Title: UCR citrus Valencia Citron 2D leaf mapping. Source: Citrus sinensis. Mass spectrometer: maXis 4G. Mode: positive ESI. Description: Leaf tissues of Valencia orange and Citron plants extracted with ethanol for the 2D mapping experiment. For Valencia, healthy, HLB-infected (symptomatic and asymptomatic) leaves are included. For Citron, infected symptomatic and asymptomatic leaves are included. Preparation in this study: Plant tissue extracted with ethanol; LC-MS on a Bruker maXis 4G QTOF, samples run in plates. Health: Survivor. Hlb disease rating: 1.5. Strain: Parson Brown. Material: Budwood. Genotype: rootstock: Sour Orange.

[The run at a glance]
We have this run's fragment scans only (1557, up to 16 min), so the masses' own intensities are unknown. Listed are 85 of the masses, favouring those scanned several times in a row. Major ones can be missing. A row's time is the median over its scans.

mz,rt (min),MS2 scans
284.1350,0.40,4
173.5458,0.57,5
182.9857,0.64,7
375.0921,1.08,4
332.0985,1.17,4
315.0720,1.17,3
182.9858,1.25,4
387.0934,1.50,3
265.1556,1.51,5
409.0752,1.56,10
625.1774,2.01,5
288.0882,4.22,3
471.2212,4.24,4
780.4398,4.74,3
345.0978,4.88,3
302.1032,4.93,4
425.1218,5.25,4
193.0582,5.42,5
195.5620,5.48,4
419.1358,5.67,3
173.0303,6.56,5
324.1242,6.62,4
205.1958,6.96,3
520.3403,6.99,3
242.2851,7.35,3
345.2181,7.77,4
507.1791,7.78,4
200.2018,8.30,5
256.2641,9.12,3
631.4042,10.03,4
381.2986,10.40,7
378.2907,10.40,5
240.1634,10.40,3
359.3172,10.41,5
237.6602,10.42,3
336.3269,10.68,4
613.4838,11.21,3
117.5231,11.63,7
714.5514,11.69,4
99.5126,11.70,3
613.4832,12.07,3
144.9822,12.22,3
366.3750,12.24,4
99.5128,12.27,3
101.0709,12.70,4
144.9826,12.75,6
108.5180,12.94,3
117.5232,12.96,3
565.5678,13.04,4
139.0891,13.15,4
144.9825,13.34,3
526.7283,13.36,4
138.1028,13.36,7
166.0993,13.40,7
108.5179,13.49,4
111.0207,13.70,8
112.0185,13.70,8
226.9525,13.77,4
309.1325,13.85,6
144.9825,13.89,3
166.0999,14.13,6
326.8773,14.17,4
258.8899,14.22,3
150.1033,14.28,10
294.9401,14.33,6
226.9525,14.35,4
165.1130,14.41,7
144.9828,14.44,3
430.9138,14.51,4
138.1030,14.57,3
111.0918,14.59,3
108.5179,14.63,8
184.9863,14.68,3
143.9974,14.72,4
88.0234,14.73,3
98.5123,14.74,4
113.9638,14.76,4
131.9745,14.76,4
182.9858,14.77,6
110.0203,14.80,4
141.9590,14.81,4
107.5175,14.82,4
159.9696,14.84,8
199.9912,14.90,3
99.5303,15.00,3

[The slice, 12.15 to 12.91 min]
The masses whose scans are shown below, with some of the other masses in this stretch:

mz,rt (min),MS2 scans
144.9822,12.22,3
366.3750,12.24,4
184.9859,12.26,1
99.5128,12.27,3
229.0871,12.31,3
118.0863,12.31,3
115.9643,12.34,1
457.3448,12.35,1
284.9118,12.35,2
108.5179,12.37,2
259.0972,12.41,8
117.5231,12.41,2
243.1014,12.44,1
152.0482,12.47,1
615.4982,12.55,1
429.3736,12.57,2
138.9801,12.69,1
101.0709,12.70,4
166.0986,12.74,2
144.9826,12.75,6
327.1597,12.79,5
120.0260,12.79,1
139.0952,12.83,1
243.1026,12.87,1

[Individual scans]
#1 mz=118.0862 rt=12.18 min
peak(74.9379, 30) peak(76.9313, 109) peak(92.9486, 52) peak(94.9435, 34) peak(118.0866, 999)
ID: Composition C5H12NO2+; not identified further.

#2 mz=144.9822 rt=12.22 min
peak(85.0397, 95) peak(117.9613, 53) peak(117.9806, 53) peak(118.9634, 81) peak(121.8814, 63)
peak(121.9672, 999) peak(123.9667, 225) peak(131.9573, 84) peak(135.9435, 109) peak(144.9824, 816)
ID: Likely inorganic or metal-containing ion. Confidence 0.80.

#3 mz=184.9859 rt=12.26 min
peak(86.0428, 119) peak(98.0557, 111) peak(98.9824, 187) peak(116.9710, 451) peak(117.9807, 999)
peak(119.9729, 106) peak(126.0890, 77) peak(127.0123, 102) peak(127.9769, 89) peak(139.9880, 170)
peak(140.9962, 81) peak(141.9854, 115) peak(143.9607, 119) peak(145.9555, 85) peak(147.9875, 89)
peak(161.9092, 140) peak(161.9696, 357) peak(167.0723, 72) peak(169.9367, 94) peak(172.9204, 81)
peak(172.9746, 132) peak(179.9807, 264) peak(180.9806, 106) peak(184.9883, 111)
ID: Likely inorganic or metal-containing ion. Confidence 0.80.

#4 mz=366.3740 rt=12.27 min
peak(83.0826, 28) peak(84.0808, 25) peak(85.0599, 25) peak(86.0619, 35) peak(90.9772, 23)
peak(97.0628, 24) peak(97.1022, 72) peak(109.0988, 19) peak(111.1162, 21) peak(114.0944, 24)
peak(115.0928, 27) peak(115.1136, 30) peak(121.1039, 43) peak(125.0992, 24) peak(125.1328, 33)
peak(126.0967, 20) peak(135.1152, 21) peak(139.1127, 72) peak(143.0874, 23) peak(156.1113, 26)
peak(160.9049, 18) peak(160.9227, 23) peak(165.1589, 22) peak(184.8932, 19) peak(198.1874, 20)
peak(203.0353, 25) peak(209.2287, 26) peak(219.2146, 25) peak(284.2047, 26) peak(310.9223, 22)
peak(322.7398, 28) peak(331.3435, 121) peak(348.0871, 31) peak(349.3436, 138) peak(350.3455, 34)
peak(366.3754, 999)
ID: Ion formula probably C24H48NO+.

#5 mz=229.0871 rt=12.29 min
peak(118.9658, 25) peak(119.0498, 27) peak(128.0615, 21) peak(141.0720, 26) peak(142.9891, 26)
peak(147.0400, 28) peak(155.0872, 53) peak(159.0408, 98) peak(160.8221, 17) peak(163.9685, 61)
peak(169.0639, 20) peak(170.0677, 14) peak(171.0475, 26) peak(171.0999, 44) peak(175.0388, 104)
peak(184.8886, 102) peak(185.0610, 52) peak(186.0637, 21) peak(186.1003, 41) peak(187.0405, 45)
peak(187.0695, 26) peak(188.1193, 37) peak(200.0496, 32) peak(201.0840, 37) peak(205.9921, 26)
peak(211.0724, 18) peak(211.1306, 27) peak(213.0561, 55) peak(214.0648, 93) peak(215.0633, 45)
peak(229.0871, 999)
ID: Composition C14H13O3+; not identified further.

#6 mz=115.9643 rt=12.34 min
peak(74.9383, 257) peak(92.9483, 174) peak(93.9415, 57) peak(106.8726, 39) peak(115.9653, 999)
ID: Likely inorganic or metal-containing ion. A better scan would help confirm this. Confidence 0.78.

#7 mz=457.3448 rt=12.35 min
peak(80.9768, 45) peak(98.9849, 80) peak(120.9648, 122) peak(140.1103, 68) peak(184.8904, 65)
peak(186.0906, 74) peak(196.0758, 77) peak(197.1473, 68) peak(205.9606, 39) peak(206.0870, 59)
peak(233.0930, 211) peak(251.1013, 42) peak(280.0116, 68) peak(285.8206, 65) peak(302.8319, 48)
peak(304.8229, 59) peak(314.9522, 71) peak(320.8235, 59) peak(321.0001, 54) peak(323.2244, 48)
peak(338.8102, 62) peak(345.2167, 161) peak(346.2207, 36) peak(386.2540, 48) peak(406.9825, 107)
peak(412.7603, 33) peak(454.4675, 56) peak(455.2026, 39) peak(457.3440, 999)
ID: Ion formula probably C24H51NaO4P+.

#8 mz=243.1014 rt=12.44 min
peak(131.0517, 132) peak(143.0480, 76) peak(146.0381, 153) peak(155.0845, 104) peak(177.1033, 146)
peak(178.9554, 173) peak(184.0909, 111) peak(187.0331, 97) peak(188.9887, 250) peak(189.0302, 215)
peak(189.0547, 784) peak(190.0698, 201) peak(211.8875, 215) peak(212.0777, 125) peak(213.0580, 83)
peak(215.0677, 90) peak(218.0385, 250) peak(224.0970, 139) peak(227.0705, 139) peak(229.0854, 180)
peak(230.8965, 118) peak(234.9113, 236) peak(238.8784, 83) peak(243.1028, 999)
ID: Ion formula probably C15H15O3+.

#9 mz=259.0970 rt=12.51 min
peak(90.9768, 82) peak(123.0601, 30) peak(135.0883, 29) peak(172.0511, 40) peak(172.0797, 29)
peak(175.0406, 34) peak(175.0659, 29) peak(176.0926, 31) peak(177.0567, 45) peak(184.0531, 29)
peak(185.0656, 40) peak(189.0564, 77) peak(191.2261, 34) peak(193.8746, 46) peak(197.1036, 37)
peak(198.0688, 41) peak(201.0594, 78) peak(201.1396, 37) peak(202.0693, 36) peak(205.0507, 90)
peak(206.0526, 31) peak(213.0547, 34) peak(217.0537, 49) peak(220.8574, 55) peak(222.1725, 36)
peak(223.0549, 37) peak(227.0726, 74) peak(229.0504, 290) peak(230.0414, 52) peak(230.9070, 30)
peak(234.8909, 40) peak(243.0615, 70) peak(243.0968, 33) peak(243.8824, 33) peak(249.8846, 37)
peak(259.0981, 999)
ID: Ion formula probably C15H15O4+.

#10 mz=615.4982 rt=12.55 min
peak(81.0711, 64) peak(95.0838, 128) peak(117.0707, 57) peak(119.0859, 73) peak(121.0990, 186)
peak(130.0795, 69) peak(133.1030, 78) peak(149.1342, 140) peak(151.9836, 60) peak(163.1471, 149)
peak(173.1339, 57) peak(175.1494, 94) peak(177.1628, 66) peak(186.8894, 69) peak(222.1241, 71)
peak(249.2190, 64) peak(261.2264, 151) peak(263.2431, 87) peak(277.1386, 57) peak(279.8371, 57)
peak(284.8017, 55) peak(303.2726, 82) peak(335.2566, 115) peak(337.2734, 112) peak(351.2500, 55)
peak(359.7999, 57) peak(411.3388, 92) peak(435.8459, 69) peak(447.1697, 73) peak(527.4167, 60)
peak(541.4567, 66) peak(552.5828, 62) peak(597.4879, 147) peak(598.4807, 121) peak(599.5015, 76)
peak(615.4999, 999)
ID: Ion formula probably C39H67O5+.

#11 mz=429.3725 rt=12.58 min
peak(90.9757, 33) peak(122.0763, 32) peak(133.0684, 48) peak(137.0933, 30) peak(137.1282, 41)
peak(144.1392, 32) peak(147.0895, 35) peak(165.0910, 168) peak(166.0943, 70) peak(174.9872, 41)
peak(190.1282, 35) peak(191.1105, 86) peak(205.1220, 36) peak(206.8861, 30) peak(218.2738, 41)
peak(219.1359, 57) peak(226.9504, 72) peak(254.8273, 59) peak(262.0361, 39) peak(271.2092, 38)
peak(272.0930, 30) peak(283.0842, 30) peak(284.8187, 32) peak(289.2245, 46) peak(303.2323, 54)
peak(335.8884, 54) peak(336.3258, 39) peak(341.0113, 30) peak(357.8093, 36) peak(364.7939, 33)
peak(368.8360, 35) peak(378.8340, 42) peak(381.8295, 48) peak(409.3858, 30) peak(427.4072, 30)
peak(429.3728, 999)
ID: Ion formula probably C29H49O2+.

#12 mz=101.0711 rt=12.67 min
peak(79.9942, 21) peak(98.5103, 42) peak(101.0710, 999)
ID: Ion formula probably C4H9N2O+. A better scan would help confirm this.

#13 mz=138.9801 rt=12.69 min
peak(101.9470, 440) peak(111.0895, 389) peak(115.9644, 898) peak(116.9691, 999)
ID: Likely inorganic or metal-containing ion. A better scan would help confirm this. Confidence 0.76.

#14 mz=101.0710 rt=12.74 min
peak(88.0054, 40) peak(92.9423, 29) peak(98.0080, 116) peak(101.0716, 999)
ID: Ion formula probably C4H9N2O+. A better scan would help confirm this.

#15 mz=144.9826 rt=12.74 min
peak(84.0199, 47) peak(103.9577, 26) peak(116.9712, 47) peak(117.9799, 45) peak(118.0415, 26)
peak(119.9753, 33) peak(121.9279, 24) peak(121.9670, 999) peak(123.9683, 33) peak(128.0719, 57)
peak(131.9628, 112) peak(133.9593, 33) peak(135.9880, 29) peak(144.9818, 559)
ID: Likely inorganic or metal-containing ion. Confidence 0.80.

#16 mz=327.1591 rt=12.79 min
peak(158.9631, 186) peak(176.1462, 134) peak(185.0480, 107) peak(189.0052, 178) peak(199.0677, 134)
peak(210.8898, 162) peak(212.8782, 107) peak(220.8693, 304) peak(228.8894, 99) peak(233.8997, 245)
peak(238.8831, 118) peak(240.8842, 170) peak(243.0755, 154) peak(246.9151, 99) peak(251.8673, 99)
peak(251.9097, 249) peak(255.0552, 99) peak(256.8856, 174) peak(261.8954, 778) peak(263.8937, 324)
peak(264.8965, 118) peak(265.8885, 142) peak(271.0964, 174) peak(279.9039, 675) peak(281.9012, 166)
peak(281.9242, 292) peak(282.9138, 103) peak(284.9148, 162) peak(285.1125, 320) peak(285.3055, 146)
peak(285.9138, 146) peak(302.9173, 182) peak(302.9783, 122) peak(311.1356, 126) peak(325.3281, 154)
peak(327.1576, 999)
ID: Composition C20H23O4+; not identified further. A better scan would help confirm this. Much of the strong signal is not assigned to this ion.

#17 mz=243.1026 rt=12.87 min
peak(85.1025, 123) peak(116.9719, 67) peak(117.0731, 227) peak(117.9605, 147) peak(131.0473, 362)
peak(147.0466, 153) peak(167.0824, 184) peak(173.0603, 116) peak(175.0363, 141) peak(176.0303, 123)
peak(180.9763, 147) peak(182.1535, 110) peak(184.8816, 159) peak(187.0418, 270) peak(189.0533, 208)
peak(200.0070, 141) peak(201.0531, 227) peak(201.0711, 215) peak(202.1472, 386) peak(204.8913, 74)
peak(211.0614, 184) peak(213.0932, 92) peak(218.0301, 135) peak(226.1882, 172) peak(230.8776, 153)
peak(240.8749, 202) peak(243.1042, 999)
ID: Precursor loses CH2O to 213.0932. By mass alone: 85.1025 C6H13+.

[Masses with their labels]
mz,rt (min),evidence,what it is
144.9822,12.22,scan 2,probably an inorganic or metal-containing ion
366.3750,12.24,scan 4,tentatively C24H48NO+
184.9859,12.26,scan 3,probably an inorganic or metal-containing ion
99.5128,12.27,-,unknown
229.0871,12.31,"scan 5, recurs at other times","probably C14H13O3+ (perhaps background, or a peak's tail)"
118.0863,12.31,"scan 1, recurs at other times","probably C5H12NO2+ (perhaps background, or a peak's tail)"
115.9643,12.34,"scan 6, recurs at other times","probably an inorganic or metal-containing ion (perhaps background, or a peak's tail)"
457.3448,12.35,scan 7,tentatively C24H51NaO4P+
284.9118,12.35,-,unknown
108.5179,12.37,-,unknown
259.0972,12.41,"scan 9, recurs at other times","tentatively C15H15O4+ (perhaps background, or a peak's tail)"
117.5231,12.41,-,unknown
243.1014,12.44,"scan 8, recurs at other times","tentatively C15H15O3+ (perhaps background, or a peak's tail)"
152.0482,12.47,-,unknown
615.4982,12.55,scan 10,tentatively C39H67O5+
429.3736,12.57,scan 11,tentatively C29H49O2+
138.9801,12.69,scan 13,probably an inorganic or metal-containing ion
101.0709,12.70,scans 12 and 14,tentatively C4H9N2O+
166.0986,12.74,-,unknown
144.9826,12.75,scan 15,probably an inorganic or metal-containing ion
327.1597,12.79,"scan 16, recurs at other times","probably C20H23O4+ (the spectrum may be mixed) (perhaps background, or a peak's tail)"
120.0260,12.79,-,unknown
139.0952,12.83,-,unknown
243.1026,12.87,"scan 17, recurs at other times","unknown (perhaps background, or a peak's tail)"